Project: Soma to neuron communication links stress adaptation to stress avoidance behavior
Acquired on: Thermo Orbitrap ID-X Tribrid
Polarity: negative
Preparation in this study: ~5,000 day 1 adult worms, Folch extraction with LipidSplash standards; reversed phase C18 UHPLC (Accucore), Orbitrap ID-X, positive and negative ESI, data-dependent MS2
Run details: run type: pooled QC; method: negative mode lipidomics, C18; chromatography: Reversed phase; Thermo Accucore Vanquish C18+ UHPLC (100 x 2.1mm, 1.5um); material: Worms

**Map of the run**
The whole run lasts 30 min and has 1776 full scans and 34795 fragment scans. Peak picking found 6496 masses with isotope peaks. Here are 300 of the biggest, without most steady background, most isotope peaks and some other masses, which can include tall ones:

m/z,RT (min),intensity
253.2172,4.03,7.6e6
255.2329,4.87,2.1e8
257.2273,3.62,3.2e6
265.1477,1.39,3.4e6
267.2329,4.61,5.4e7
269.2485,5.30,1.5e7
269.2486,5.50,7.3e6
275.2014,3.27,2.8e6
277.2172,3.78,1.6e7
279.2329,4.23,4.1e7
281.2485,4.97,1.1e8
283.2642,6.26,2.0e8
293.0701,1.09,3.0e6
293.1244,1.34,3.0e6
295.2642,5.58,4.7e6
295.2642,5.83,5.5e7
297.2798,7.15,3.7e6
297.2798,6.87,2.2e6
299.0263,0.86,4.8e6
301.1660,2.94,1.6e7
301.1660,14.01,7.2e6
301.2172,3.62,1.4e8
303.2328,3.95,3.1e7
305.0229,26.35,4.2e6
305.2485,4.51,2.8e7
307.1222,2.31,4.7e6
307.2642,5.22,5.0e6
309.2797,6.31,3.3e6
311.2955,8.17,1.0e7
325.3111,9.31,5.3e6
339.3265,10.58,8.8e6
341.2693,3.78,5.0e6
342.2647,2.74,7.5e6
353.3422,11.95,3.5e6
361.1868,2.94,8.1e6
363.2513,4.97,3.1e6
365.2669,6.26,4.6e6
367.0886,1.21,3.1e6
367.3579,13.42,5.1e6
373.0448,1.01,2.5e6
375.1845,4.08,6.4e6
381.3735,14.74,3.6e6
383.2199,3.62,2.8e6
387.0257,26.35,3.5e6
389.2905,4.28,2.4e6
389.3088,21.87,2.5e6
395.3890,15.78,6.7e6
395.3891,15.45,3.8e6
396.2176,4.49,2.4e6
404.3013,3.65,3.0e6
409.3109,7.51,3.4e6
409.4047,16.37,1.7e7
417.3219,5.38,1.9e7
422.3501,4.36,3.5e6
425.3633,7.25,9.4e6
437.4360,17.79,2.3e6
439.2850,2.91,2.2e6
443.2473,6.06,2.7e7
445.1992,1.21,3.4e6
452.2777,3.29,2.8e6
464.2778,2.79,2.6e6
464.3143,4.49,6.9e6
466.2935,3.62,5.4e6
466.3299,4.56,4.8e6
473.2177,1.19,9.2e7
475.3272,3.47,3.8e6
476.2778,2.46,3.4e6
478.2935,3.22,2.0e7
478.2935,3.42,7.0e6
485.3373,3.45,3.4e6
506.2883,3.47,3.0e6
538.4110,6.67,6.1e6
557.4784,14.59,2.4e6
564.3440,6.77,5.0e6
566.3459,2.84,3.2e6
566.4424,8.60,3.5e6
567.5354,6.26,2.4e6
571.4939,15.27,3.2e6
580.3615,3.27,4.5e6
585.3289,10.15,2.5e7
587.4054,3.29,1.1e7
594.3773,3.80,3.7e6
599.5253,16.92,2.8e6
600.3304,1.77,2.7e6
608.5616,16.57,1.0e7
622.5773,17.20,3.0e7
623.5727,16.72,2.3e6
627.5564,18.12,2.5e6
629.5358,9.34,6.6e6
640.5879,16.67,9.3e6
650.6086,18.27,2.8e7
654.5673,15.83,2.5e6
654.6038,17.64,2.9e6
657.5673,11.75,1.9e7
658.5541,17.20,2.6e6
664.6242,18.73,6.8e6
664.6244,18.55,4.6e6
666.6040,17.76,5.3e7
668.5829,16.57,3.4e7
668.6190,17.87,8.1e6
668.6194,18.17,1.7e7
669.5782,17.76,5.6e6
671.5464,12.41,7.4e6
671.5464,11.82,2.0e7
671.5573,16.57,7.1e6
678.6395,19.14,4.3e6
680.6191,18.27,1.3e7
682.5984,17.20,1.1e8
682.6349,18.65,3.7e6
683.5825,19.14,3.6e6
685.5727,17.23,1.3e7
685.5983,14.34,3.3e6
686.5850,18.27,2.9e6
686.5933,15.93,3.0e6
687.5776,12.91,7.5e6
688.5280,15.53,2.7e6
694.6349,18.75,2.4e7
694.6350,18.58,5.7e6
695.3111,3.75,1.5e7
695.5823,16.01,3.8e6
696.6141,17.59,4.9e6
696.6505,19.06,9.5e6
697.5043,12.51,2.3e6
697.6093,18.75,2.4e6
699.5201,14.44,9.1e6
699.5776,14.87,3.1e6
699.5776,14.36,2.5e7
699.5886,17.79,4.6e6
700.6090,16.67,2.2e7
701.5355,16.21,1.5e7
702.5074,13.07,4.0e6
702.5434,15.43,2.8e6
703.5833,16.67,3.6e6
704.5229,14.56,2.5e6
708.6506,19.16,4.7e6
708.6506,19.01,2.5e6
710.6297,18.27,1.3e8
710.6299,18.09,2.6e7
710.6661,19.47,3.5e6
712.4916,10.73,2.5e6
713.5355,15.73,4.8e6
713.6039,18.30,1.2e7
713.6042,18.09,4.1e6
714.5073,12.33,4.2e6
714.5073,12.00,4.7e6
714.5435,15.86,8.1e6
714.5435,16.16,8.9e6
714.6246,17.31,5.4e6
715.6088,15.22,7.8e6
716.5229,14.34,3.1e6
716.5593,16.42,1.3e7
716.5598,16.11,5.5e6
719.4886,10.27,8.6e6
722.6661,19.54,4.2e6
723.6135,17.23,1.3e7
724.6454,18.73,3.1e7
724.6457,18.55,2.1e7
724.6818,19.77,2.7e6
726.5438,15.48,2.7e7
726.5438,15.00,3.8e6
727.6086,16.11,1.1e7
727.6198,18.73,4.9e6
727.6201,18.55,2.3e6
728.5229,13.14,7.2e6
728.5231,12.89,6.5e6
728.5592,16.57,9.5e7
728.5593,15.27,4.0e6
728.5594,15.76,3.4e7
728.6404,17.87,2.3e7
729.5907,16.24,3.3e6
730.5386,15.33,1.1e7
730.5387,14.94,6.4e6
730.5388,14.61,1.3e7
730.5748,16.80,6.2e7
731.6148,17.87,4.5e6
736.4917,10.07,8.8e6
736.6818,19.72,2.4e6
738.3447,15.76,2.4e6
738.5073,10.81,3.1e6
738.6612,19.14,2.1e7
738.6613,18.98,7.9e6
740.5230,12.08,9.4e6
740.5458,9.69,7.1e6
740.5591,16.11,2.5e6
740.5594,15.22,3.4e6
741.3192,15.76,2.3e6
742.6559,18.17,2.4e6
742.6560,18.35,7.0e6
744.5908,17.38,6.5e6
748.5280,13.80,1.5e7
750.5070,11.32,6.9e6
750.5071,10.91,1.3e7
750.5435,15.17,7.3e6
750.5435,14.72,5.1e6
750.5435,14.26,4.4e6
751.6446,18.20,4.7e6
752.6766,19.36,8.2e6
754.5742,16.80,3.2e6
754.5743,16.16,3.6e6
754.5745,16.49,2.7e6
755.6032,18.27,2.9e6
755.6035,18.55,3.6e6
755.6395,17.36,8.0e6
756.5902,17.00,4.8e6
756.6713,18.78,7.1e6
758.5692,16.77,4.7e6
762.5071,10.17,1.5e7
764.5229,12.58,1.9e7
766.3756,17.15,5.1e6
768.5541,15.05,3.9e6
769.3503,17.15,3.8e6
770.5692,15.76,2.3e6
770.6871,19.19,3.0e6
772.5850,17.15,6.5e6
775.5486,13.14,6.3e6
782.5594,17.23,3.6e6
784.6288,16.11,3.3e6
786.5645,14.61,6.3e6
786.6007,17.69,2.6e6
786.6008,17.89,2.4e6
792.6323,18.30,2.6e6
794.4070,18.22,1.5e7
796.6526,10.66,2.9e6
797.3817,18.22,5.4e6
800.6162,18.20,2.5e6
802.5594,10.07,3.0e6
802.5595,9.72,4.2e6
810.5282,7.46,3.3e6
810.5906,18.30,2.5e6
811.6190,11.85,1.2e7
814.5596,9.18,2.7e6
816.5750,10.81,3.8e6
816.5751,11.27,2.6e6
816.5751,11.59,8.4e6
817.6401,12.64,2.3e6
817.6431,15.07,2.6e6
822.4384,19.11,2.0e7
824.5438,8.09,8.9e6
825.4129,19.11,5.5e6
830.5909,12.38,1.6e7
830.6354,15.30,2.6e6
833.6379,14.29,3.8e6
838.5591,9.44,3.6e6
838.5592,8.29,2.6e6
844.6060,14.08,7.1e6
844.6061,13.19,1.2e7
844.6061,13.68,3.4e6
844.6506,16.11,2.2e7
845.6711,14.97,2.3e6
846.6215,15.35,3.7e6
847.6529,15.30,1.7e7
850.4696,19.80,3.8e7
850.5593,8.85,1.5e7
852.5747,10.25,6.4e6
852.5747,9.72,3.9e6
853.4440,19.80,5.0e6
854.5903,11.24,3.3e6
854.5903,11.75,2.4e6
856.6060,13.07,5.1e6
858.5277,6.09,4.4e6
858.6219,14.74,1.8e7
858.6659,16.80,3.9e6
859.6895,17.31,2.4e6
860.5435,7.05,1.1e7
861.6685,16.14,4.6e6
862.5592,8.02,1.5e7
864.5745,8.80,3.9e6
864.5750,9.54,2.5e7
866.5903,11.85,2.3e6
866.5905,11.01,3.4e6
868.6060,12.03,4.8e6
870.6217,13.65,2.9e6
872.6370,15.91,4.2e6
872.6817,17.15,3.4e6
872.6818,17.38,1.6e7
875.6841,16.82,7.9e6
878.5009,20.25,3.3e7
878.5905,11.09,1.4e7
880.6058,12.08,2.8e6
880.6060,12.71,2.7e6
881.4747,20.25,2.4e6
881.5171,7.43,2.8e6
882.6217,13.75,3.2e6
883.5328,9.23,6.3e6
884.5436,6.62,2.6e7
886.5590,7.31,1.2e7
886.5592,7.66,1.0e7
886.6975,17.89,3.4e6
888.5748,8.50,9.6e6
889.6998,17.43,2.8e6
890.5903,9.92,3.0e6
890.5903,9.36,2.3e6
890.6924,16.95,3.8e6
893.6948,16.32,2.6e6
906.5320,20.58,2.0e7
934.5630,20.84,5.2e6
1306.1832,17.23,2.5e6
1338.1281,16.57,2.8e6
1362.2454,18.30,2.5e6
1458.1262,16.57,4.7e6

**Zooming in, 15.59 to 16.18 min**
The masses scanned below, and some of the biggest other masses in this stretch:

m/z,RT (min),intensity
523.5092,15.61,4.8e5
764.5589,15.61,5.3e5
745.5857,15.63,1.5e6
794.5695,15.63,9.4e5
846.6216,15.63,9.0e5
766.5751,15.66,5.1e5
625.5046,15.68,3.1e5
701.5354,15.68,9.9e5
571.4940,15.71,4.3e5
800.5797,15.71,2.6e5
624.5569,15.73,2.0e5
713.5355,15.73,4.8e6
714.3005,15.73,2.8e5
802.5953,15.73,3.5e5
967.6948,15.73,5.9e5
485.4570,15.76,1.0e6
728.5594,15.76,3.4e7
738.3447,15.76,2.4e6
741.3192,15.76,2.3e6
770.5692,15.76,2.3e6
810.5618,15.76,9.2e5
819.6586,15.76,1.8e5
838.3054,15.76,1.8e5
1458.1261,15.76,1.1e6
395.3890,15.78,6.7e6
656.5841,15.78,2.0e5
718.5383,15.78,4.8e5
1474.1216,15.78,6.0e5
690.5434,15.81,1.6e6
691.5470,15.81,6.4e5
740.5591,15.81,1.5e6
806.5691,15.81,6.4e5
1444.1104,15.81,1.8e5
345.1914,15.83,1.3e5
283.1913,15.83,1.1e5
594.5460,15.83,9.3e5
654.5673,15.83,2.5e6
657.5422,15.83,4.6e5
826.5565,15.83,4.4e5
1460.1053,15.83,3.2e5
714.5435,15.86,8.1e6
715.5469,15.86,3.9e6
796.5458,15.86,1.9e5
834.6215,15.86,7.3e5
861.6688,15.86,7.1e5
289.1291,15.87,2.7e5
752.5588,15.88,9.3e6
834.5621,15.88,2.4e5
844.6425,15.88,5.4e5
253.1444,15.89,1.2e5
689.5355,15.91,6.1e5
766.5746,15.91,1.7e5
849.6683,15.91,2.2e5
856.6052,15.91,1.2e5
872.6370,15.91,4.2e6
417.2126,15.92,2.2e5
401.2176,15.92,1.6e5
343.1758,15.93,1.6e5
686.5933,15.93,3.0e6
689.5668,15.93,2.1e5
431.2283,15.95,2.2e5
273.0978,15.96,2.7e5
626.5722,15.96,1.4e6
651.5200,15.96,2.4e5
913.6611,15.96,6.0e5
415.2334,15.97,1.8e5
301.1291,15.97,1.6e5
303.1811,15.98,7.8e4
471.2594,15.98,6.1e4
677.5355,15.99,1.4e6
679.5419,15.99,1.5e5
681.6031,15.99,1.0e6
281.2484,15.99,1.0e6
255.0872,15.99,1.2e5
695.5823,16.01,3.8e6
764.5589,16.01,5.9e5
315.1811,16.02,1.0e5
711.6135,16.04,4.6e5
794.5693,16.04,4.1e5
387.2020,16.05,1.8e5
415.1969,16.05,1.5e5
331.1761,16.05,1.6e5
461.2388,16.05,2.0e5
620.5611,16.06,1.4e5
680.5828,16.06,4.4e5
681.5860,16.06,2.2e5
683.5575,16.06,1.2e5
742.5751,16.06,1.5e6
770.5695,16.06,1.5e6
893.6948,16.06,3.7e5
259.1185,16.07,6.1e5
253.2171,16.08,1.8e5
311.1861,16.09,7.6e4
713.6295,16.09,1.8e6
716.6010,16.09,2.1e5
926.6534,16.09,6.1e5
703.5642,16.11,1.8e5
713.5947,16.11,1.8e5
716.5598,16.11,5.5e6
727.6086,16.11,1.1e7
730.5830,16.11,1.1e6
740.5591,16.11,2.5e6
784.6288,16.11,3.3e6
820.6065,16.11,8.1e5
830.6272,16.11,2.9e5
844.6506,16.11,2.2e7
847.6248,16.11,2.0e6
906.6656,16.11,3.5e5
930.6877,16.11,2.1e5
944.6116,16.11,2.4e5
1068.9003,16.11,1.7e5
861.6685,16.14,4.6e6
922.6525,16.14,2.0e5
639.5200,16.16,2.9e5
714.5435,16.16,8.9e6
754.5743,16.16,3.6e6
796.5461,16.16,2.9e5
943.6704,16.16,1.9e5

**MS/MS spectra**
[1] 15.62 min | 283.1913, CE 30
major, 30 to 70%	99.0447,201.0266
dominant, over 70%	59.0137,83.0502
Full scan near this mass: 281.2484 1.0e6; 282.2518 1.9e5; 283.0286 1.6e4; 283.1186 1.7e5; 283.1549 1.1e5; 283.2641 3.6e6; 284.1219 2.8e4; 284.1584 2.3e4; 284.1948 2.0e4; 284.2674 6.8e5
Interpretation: Ion formula C16H27O4-; adduct and structure open. Confidence 0.97.
Fragment ions:
99.0447 = C5H7O2-
83.0502 = C5H7O-
59.0137 = C2H3O2-

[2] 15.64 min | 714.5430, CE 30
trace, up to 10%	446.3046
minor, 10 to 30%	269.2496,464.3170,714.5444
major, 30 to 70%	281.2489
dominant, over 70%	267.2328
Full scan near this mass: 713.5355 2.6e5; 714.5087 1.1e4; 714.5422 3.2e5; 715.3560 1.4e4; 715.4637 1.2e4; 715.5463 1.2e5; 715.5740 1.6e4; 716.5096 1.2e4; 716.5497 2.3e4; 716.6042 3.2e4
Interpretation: Likely formula C40H78NO7P ([M-H]-, ion C40H77NO7P-). Confidence 0.99.
Fragment ions:
714.5444 = C40H77NO7P- (precursor)
446.3046 = C23H45NO5P-
281.2489 = C18H33O2-
269.2496 = C17H33O2-
267.2328 = C17H31O2-

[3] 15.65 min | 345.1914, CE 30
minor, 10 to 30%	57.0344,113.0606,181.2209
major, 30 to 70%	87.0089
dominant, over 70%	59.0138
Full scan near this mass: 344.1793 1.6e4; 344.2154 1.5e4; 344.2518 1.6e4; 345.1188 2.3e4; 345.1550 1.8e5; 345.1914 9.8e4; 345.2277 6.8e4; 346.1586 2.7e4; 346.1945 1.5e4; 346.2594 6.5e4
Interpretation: Ion formula C17H29O7-; adduct and structure open. Confidence 0.98.
Fragment ions:
113.0606 = C6H9O2-
87.0089 = C3H3O3-
59.0138 = C2H3O2-
57.0344 = C3H5O-

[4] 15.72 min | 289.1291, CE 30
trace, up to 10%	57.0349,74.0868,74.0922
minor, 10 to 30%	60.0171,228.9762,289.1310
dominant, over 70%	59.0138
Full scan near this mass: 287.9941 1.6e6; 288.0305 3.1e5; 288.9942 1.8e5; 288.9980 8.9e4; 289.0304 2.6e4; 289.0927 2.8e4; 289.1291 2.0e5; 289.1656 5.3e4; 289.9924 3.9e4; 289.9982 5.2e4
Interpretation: Tentative composition C13H21O7-. A better scan would help confirm this. Confidence 0.88. The spectrum may be mixed.
Fragment ions:
289.1310 = C13H21O7- (precursor)
59.0138 = C2H3O2-
57.0349 = C3H5O-

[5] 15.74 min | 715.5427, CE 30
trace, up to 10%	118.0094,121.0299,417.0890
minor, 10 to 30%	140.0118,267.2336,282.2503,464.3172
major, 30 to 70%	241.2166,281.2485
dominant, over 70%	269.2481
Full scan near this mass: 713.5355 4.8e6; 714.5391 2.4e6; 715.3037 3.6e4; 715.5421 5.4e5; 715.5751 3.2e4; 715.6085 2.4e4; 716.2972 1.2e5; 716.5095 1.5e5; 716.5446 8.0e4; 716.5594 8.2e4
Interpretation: Tentative composition C44H73O7-. What was isolated is the M+2 isotope of that ion. Confidence 0.51.

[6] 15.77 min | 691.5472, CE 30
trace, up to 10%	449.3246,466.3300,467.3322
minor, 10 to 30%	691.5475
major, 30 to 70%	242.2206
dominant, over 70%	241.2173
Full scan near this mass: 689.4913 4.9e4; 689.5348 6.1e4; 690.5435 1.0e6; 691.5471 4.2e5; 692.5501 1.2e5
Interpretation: Tentatively the lipid PE O-33:0 (C38H78NO7P, [M-H]-). What was isolated is the M+1 isotope of that ion. Confidence 0.66.

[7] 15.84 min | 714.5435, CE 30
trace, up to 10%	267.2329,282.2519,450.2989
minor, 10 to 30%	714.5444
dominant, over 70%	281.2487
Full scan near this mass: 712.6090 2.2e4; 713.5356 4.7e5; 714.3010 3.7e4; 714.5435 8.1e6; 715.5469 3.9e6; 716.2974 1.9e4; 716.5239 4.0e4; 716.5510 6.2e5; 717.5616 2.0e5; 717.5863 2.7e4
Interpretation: Ion formula C40H77NO7P-; adduct and structure open. Confidence 1.00.
Fragment ions:
714.5444 = C40H77NO7P- (precursor)
450.2989 = C22H45NO6P-
281.2487 = C18H33O2-
267.2329 = C17H31O2-

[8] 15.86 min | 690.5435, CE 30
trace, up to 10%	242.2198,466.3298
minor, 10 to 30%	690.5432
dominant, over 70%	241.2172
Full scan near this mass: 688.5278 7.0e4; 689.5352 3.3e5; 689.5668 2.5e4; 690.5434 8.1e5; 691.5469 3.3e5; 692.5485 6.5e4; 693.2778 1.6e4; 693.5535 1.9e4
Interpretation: Ion formula C38H77NO7P-; adduct and structure open. Confidence 1.00.
Fragment ions:
690.5432 = C38H77NO7P- (precursor)
466.3298 = C23H49NO6P-
241.2172 = C15H29O2-

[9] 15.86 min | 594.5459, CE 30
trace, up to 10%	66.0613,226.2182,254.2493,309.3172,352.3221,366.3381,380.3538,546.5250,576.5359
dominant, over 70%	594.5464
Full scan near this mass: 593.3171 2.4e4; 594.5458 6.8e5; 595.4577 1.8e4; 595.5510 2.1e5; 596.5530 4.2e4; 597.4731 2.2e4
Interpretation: Ion formula C37H72NO4-; adduct and structure open. Confidence 0.99.
Fragment ions:
594.5464 = C37H72NO4- (precursor)
576.5359 = C37H70NO3- (H2O lost)
546.5250 = C36H68NO2- (CH4O2 lost)
380.3538 = C24H46NO2-
366.3381 = C23H44NO2-
352.3221 = C22H42NO2-
309.3172 = C21H41O-
254.2493 = C16H32NO-
226.2182 = C14H28NO-

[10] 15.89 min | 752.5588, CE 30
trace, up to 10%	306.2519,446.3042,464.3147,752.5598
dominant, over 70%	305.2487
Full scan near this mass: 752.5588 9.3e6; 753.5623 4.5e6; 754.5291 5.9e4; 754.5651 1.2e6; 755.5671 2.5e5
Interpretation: Ion formula C43H79NO7P-; adduct and structure open. Confidence 1.00.
Fragment ions:
752.5598 = C43H79NO7P- (precursor)
464.3147 = C23H47NO6P-
446.3042 = C23H45NO5P-
305.2487 = C20H33O2-

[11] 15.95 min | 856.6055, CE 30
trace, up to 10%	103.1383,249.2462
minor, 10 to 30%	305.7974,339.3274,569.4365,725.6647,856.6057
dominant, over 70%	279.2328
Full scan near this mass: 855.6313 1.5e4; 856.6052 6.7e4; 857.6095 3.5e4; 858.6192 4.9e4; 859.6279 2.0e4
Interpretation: Tentative composition C47H87NO10P-. Confidence 0.59.
Fragment ions:
856.6057 = C47H87NO10P- (precursor)
339.3274 = C22H43O2-
279.2328 = C18H31O2-

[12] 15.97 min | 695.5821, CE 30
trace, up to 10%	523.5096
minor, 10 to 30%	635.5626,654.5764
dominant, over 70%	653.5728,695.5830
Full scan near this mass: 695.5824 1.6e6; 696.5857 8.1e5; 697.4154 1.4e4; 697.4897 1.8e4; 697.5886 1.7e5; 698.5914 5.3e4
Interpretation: Ion formula C42H79O7-; adduct and structure open. Confidence 0.99.
Fragment ions:
695.5830 = C42H79O7- (precursor)
653.5728 = C40H77O6- (C2H2O lost)
635.5626 = C40H75O5- (C2H4O2 lost)
523.5096 = C34H67O3-

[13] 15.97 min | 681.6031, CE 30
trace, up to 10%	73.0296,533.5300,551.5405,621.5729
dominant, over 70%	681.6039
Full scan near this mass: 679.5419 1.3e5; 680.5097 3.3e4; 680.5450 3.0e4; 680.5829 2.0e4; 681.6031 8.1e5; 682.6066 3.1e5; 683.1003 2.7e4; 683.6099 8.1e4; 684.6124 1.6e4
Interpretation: Likely formula C42H82O6 ([M-H]-, ion C42H81O6-). Confidence 0.98.
Fragment ions:
681.6039 = C42H81O6- (precursor)
551.5405 = C36H71O3-
533.5300 = C36H69O2-
73.0296 = C3H5O2-
Chance of each structure for C42H82O6 [M-H]-:
CC(CCCCCCCCCCCCCCCCCCCCCCCCCCCCCCCCCC(=O)O)OC1OC(C)C(O)CC1O (in silico): 0.17
other: 0.83

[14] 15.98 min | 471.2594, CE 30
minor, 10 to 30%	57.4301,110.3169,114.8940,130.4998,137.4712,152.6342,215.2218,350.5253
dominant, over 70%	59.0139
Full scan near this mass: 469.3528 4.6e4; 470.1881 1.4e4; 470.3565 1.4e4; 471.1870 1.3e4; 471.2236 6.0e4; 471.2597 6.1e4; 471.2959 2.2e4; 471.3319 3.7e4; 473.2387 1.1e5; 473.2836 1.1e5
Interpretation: Tentative composition C24H39O9-. Another ion of the same compound would help confirm this. Some main peaks are unassigned, so the spectrum may be mixed. The spectrum may be mixed.

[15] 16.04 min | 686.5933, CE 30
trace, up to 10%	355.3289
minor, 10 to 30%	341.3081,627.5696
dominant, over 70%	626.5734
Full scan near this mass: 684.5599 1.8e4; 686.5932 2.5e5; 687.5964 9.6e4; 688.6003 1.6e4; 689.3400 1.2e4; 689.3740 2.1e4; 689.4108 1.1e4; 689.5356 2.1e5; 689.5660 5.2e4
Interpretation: Ion formula C40H80NO7-; adduct and structure open. Confidence 1.00.
Fragment ions:
626.5734 = C38H76NO5- (C2H4O2 lost)
341.3081 = C24H39N-•

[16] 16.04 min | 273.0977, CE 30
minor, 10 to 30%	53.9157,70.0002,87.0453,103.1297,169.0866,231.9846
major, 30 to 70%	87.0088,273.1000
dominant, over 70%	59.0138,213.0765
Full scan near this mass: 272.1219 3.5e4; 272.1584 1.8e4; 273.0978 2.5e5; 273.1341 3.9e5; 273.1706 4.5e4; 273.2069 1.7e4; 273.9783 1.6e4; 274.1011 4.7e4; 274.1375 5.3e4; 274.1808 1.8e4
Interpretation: Ion formula C12H17O7-; adduct and structure open. Confidence 0.99.
Fragment ions:
273.1000 = C12H17O7- (precursor)
213.0765 = C10H13O5- (C2H4O2 lost)
169.0866 = C9H13O3-
87.0453 = C4H7O2-
87.0088 = C3H3O3-
59.0138 = C2H3O2-

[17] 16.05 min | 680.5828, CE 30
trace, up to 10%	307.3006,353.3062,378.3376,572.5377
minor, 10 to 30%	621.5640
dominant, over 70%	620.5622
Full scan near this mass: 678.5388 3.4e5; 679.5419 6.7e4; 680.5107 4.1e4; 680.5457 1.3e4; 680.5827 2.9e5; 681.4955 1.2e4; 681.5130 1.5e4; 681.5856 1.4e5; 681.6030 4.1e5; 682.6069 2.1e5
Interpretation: Likely formula C39H75NO4 ([M+CH3COO]-, ion C41H78NO6-). Confidence 0.95.
Fragment ions:
620.5622 = C39H74NO4- (C2H4O2 lost)
378.3376 = C24H44NO2-
353.3062 = C22H41O3-
307.3006 = C21H39O-

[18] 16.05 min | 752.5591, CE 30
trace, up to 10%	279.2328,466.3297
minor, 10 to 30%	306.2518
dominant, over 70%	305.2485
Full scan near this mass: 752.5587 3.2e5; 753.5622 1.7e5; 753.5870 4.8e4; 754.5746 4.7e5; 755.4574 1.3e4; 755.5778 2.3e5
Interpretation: Likely formula C43H80NO7P ([M-H]-, ion C43H79NO7P-). Confidence 0.99.
Fragment ions:
466.3297 = C23H49NO6P-
305.2485 = C20H33O2-
279.2328 = C18H31O2-

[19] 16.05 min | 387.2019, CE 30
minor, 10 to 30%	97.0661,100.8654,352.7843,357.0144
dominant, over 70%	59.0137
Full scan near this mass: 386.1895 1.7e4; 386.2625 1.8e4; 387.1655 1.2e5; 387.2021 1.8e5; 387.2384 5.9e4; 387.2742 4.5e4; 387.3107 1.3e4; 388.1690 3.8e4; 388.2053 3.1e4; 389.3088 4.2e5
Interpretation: Ion formula C19H31O8-; adduct and structure open. Confidence 0.93.
Fragment ions:
97.0661 = C6H9O-
59.0137 = C2H3O2-

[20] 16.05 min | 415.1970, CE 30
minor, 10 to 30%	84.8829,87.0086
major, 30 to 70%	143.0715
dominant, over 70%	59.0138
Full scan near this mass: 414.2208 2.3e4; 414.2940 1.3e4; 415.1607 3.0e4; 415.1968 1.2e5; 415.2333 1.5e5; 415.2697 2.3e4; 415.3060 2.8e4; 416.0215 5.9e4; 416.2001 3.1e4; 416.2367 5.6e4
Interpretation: Tentative composition C20H31O9-. Confidence 0.71. The spectrum may be mixed.
Fragment ions:
143.0715 = C7H11O3-
87.0086 = C3H3O3-
59.0138 = C2H3O2-

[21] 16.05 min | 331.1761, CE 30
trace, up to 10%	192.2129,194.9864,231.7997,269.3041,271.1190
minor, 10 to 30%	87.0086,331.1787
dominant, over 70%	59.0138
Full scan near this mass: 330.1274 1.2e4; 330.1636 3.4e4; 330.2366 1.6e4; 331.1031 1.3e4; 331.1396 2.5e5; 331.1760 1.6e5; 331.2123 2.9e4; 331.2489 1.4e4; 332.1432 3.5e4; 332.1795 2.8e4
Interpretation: Ion formula C16H27O7-; adduct and structure open. Confidence 0.98.
Fragment ions:
331.1787 = C16H27O7- (precursor)
271.1190 = C13H19O6- (C3H8O lost)
87.0086 = C3H3O3-
59.0138 = C2H3O2-

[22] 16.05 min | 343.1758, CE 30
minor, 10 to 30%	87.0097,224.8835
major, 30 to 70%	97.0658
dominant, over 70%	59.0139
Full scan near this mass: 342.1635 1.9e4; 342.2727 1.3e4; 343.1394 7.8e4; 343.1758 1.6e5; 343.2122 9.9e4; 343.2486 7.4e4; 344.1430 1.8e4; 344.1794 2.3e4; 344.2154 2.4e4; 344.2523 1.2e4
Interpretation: Ion formula C17H27O7-; adduct and structure open. Confidence 0.96.
Fragment ions:
97.0658 = C6H9O-
87.0097 = C3H3O3-
59.0139 = C2H3O2-

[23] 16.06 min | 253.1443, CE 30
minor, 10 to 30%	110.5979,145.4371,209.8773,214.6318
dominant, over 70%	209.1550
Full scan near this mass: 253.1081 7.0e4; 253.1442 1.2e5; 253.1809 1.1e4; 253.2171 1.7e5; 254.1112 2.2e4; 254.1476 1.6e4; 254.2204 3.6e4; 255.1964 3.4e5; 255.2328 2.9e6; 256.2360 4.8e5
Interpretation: Likely formula C14H22O4 ([M-H]-, ion C14H21O4-). A better scan would help confirm this. Confidence 0.74. The spectrum may be mixed.
Fragment ions:
209.1550 = C13H21O2- (CO2 lost)
Chance of each structure for C14H22O4 [M-H]-:
C=C1C(=O)OC(CCCCCCCC)C1C(=O)O: 0.25
other: 0.75

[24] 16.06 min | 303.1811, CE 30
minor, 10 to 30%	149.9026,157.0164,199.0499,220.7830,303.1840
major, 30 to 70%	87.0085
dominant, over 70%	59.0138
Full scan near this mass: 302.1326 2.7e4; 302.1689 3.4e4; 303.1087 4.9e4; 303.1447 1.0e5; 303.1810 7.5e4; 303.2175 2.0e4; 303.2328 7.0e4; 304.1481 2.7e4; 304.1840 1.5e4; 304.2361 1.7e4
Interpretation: Tentative composition C15H27O6-. Confidence 0.65. The spectrum may be mixed.
Fragment ions:
303.1840 = C15H27O6- (precursor)
87.0085 = C3H3O3-
59.0138 = C2H3O2-

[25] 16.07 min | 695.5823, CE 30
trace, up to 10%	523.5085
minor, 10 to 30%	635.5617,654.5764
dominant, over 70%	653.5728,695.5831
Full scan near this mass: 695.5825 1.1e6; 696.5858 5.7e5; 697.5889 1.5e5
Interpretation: Ion formula C42H79O7-; adduct and structure open. Confidence 0.99.
Fragment ions:
695.5831 = C42H79O7- (precursor)
653.5728 = C40H77O6- (C2H2O lost)
635.5617 = C40H75O5- (C2H4O2 lost)
523.5085 = C34H67O3-

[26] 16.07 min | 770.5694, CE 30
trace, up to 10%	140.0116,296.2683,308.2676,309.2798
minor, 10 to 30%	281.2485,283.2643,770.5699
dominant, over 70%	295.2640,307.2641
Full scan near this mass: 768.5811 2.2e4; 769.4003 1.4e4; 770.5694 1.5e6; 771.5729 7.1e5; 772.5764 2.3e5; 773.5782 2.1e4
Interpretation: The fragments point to phosphatidylethanolamine: PE 19:1_19:1, C43H82NO8P, [M-H]-.
Fragment ions:
770.5699 = C43H81NO8P- (precursor)
309.2798 = C20H37O2-
307.2641 = C20H35O2-
295.2640 = C19H35O2-
283.2643 = C18H35O2-
281.2485 = C18H33O2-
140.0116 = C2H7NO4P-

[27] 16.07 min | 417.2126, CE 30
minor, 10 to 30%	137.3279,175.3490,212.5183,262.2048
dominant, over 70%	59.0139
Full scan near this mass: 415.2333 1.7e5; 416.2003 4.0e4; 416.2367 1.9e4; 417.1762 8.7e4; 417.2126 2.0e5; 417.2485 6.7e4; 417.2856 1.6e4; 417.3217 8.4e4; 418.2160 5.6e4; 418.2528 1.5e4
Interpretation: Ion formula C20H33O9-; adduct and structure open. A better scan would help confirm this. Confidence 0.96. The spectrum may be mixed.
Fragment ions:
59.0139 = C2H3O2-

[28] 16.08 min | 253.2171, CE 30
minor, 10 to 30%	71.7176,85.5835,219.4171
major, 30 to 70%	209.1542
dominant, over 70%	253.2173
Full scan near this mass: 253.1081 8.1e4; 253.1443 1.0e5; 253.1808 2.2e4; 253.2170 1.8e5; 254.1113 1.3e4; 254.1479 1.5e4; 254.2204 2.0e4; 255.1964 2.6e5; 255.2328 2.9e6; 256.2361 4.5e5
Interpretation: Likely formula C16H30O2 ([M-H]-, ion C16H29O2-). A better scan would help confirm this. Confidence 0.74. The spectrum may be mixed.
Fragment ions:
253.2173 = C16H29O2- (precursor)
209.1542 = C13H21O2- (C3H8 lost)

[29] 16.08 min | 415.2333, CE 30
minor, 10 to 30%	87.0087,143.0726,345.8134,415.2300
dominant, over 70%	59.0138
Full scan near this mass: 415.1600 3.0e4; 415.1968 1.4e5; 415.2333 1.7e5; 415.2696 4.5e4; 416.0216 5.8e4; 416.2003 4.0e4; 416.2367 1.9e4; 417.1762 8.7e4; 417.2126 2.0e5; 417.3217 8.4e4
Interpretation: Ion formula C21H35O8-; adduct and structure open. Confidence 0.98.
Fragment ions:
415.2300 = C21H35O8- (precursor)
87.0087 = C3H3O3-
59.0138 = C2H3O2-

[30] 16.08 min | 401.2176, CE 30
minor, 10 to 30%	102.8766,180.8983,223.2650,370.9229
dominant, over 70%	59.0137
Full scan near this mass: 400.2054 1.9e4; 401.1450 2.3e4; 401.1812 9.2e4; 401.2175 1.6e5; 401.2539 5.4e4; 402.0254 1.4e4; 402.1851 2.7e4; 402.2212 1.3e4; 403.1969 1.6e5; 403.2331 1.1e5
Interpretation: Tentative composition C20H33O8-. Confidence 0.89. The spectrum may be mixed.
Fragment ions:
59.0137 = C2H3O2-

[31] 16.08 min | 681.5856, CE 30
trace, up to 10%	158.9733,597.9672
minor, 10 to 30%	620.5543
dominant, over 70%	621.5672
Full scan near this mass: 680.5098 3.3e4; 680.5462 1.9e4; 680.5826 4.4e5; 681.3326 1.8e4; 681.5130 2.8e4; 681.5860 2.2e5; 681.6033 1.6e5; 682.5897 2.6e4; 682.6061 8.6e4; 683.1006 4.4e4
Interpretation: Ion formula C41H78NO6-; adduct and structure open. What was isolated is the M+1 isotope of that ion.

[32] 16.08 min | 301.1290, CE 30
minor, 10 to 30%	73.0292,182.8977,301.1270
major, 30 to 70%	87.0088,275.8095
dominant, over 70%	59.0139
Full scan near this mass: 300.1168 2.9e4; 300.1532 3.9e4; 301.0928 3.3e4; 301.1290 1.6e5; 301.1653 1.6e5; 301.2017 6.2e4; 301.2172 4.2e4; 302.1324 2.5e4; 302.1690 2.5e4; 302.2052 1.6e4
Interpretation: Ion formula C14H21O7-; adduct and structure open. Confidence 0.90.
Fragment ions:
301.1270 = C14H21O7- (precursor)
87.0088 = C3H3O3-
73.0292 = C3H5O2-
59.0139 = C2H3O2-

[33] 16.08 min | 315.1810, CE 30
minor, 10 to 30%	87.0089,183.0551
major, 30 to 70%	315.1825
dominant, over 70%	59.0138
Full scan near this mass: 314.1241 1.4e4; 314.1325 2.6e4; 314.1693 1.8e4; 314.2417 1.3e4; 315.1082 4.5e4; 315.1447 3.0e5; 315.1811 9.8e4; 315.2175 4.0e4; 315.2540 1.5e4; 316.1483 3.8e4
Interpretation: Ion formula C16H27O6-; adduct and structure open. Confidence 0.90.
Fragment ions:
315.1825 = C16H27O6- (precursor)
87.0089 = C3H3O3-
59.0138 = C2H3O2-

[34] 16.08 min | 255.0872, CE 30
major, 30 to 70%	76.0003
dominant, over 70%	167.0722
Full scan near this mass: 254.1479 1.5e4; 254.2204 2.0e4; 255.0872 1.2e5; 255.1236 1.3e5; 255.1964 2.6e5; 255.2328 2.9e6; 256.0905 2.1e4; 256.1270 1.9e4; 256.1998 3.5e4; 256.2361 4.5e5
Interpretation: Ion formula C12H15O6-; adduct and structure open. Another ion of the same compound would help confirm this. Confidence 0.96.
Fragment ions:
167.0722 = C9H11O3- (C3H4O3 lost)

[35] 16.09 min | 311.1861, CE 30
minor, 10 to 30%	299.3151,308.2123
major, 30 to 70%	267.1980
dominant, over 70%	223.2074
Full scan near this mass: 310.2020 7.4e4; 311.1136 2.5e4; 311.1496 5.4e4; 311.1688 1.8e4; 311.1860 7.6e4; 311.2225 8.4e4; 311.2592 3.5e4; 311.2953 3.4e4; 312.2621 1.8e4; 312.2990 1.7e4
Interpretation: Likely formula C17H28O5 ([M-H]-, ion C17H27O5-). Confidence 0.76. The spectrum may be mixed.
Fragment ions:
223.2074 = C15H27O- (C2O4 lost)
Chance of each structure for C17H28O5 [M-H]-:
COC(C)(C)CCCC(C)CC=C(C(=O)O)C(C)=CC(=O)O: 0.48
other: 0.52

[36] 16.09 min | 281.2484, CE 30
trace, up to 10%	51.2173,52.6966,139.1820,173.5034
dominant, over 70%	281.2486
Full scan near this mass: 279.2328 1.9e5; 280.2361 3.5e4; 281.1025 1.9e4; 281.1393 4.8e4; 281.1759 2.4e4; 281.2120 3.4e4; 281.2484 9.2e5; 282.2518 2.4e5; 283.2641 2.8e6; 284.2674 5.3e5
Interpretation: Tentative composition C18H33O2-. A better scan would help confirm this.

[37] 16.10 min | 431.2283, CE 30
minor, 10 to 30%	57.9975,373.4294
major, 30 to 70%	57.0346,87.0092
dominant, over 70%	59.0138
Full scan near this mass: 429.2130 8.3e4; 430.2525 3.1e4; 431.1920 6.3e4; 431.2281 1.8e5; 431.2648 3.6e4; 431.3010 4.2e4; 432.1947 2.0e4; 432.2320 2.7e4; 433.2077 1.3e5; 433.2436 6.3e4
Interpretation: Ion formula C21H35O9-; adduct and structure open. Confidence 0.94.
Fragment ions:
87.0092 = C3H3O3-
59.0138 = C2H3O2-
57.0346 = C3H5O-

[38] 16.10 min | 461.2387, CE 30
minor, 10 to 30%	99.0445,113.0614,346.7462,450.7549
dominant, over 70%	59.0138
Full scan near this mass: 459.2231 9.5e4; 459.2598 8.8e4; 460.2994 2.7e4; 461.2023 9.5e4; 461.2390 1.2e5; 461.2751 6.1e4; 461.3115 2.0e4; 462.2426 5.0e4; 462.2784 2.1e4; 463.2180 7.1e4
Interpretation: Ion formula C22H37O10-; adduct and structure open. Confidence 0.98.
Fragment ions:
113.0614 = C6H9O2-
99.0445 = C5H7O2-
59.0138 = C2H3O2-

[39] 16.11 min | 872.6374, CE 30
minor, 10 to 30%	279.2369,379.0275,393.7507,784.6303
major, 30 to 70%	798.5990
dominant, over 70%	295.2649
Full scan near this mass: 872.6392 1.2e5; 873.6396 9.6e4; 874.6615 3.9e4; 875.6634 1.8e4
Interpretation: phosphatidylcholine; PC 19:1_19:1; C46H88NO8P; [M+CH3COO]-.
Fragment ions:
295.2649 = C19H35O2-

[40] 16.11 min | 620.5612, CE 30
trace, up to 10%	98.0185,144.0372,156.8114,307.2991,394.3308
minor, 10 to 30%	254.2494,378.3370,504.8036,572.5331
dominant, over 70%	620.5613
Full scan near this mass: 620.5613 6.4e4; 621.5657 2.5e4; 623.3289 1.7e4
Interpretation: Elutes with scan 17, and together they fit one molecule, C39H75NO4, as [M+CH3COO]- there and [M-H]- here. Tentatively the lipid Cer 39:2;O3 (C39H75NO4, [M-H]-).

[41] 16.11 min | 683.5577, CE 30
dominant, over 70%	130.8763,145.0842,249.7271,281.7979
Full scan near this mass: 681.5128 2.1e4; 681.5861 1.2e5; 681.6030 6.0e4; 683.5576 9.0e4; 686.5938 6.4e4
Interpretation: Comes out with scan 40, and together they fit one molecule, C39H75NO4, as [M-H]- there and [M+NO3]- here. Going by this scan only: Likely inorganic or metal-containing ion. Confidence 0.65.

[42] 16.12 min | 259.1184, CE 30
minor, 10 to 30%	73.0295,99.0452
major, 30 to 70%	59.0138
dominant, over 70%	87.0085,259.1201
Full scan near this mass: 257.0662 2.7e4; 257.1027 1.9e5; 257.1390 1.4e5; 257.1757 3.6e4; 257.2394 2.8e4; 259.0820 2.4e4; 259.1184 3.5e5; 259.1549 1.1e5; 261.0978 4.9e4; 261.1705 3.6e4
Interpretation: Ion formula C12H19O6-; adduct and structure open. Confidence 0.99.
Fragment ions:
259.1201 = C12H19O6- (precursor)
99.0452 = C5H7O2-
87.0085 = C3H3O3-
73.0295 = C3H5O2-
59.0138 = C2H3O2-

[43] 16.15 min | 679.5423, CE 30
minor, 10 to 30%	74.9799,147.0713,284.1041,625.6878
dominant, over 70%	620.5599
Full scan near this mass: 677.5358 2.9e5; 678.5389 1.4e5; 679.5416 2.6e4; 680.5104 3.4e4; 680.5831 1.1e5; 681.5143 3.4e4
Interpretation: Likely inorganic or metal-containing ion. Confidence 0.65.

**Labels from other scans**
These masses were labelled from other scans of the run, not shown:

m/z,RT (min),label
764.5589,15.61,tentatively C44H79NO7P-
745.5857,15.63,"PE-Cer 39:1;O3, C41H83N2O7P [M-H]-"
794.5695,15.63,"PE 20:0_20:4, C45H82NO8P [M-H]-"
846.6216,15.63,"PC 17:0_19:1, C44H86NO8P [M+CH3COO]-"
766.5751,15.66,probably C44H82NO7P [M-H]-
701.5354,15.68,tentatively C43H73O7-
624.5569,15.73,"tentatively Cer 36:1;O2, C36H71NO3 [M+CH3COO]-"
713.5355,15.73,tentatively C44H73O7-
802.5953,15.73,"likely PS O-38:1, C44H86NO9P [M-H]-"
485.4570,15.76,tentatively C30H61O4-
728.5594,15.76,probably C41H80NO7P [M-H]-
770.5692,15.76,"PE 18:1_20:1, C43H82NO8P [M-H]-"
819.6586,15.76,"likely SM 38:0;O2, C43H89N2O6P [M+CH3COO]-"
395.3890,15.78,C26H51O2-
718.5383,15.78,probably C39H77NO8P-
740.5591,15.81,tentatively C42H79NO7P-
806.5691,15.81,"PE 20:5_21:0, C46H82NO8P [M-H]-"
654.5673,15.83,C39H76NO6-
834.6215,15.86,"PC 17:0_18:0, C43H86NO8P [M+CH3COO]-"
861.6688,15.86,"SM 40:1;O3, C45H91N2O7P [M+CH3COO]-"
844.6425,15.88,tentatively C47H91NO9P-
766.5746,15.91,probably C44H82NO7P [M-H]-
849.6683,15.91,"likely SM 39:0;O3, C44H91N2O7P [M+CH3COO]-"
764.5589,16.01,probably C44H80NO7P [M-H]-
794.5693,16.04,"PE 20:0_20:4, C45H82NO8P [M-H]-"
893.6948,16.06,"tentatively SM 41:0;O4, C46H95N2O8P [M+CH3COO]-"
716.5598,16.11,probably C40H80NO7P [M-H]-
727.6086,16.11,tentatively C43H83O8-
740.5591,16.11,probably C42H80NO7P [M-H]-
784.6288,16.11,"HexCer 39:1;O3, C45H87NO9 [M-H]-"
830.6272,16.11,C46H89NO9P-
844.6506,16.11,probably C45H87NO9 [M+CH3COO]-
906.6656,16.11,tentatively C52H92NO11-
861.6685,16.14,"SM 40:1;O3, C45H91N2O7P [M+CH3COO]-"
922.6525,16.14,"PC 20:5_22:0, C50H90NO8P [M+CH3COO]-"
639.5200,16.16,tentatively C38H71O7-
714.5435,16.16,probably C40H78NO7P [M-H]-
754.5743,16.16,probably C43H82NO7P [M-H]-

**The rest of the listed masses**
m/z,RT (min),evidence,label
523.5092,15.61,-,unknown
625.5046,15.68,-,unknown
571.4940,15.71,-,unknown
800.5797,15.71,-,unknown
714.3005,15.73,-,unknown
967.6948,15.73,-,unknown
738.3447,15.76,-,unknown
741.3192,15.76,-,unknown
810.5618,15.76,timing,probably [M-H+CH3COONa]- of the molecule that gives 728.5594 (C41H80NO7P)
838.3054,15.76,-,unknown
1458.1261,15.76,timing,probably [2M-H]- of the molecule that gives 728.5594 (C41H80NO7P)
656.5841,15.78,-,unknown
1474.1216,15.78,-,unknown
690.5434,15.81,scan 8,C38H77NO7P-
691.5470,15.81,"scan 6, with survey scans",probably an isotope peak of 690.5434
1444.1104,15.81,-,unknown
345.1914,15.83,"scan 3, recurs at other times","C17H29O7- (perhaps background, or a peak's tail)"
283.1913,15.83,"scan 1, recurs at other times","C16H27O4- (perhaps background, or a peak's tail)"
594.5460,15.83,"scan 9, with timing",probably [M-H]- of the molecule that gives 654.5673 (C37H73NO4)
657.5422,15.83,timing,probably [M+NO3]- of the molecule that gives 654.5673 (C37H73NO4)
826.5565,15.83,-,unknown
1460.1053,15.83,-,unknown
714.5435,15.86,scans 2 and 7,probably C40H78NO7P [M-H]-
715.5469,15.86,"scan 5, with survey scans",probably an isotope peak of 714.5435
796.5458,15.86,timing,probably [M-H+CH3COONa]- of the molecule that gives 714.5435 (C40H78NO7P)
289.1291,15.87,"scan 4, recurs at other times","tentatively C13H21O7- (the spectrum may be mixed) (perhaps background, or a peak's tail)"
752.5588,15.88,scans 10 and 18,probably C43H80NO7P [M-H]-
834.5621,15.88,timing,probably [M-H+CH3COONa]- of the molecule that gives 752.5588 (C43H80NO7P)
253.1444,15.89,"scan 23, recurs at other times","probably C14H22O4 [M-H]- (the spectrum may be mixed) (perhaps background, or a peak's tail)"
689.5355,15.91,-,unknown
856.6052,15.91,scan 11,tentatively C47H87NO10P-
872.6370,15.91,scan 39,"PC 19:1_19:1, C46H88NO8P [M+CH3COO]-"
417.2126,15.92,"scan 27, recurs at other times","probably C20H33O9- (the spectrum may be mixed) (perhaps background, or a peak's tail)"
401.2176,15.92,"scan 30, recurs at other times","tentatively C20H33O8- (the spectrum may be mixed) (perhaps background, or a peak's tail)"
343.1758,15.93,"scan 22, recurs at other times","C17H27O7- (perhaps background, or a peak's tail)"
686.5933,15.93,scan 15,"C40H80NO7-, which with 626.5722 and 689.5668 fits [M+CH3COO]- of C38H77NO5"
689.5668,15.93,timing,probably [M+NO3]- of the molecule that gives 686.5933 (C38H77NO5)
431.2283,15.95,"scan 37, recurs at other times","C21H35O9- (perhaps background, or a peak's tail)"
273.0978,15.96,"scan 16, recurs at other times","C12H17O7- (perhaps background, or a peak's tail)"
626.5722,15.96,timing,probably [M-H]- of the molecule that gives 686.5933 (C38H77NO5)
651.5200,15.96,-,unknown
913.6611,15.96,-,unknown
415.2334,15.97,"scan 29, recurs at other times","C21H35O8- (perhaps background, or a peak's tail)"
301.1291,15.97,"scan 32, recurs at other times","C14H21O7- (perhaps background, or a peak's tail)"
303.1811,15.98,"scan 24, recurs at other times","tentatively C15H27O6- (the spectrum may be mixed) (perhaps background, or a peak's tail)"
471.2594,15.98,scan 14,tentatively C24H39O9- (the spectrum may be mixed)
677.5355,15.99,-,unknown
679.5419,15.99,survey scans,probably an isotope peak of 677.5355
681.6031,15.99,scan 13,probably C42H82O6 [M-H]-
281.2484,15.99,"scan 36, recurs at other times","tentatively C18H33O2- (perhaps background, or a peak's tail)"
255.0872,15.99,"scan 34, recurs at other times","probably C12H15O6- (perhaps background, or a peak's tail)"
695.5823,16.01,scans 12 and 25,C42H79O7-
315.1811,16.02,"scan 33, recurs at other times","C16H27O6- (perhaps background, or a peak's tail)"
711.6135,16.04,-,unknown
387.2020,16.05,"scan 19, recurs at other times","C19H31O8- (perhaps background, or a peak's tail)"
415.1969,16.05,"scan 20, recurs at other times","tentatively C20H31O9- (the spectrum may be mixed) (perhaps background, or a peak's tail)"
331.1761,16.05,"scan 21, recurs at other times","C16H27O7- (perhaps background, or a peak's tail)"
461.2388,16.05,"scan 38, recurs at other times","C22H37O10- (perhaps background, or a peak's tail)"
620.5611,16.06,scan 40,"tentatively Cer 39:2;O3, C39H75NO4 [M-H]-"
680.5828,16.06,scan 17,probably C39H75NO4 [M+CH3COO]-
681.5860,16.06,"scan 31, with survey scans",probably an isotope peak of 680.5828
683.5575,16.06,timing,probably [M+NO3]- of the molecule that gives 620.5611 (tentatively Cer 39:2;O3)
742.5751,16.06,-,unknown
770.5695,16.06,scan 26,"PE 19:1_19:1, C43H82NO8P [M-H]-"
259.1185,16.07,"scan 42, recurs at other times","C12H19O6- (perhaps background, or a peak's tail)"
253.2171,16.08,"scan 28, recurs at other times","probably C16H30O2 [M-H]- (the spectrum may be mixed) (perhaps background, or a peak's tail)"
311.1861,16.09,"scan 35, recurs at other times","probably C17H28O5 [M-H]- (the spectrum may be mixed) (perhaps background, or a peak's tail)"
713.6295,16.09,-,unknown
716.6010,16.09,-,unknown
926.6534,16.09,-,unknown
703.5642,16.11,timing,probably [M+Cl]- of the molecule that gives 727.6086 (tentatively C41H80O6)
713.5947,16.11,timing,probably [M+HCOO]- of the molecule that gives 727.6086 (tentatively C41H80O6)
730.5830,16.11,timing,probably [M+NO3]- of the molecule that gives 727.6086 (tentatively C41H80O6)
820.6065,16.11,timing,probably [M+Cl]- of the molecule that gives 784.6288 (HexCer 39:1;O3)
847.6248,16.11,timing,probably [M+NO3]- of the molecule that gives 784.6288 (HexCer 39:1;O3)
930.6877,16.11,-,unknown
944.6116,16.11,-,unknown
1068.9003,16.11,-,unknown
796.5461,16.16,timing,probably [M-H+CH3COONa]- of the molecule that gives 714.5435 (C40H78NO7P)
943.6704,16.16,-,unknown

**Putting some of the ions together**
- At 15.76 min, 3 masses probably come from one molecule, C41H80NO7P: 728.5594 [M-H]-, 810.5618 [M-H+CH3COONa]- and 1458.1261 [2M-H]-.
- At 15.83 min, 3 masses probably come from one molecule, C37H73NO4: 654.5673 [M+CH3COO]-, 594.5460 [M-H]- and 657.5422 [M+NO3]-.
- At 15.86 min, 2 masses probably come from one molecule, C40H78NO7P: 714.5435 [M-H]- and 796.5458 [M-H+CH3COONa]-.
- At 15.88 min, 2 masses probably come from one molecule, C43H80NO7P: 752.5588 [M-H]- and 834.5621 [M-H+CH3COONa]-.
- At 15.93 min, 3 masses probably come from one molecule, C38H77NO5: 686.5933 [M+CH3COO]-, 626.5722 [M-H]- and 689.5668 [M+NO3]-.
- At 16.06 min, 2 masses probably come from one molecule, tentatively Cer 39:2;O3 (C39H75NO4): 620.5611 [M-H]- and 683.5575 [M+NO3]-.
- At 16.11 min, 3 masses probably come from one molecule, HexCer 39:1;O3 (C45H87NO9): 784.6288 [M-H]-, 820.6065 [M+Cl]- and 847.6248 [M+NO3]-.
- At 16.11 min, 4 masses probably come from one molecule, C41H80O6: 727.6086 [M+CH3COO]-, 713.5947 [M+HCOO]-, 703.5642 [M+Cl]- and 730.5830 [M+NO3]-.
- At 16.16 min, 2 masses probably come from one molecule, C40H78NO7P: 714.5435 [M-H]- and 796.5461 [M-H+CH3COONa]-.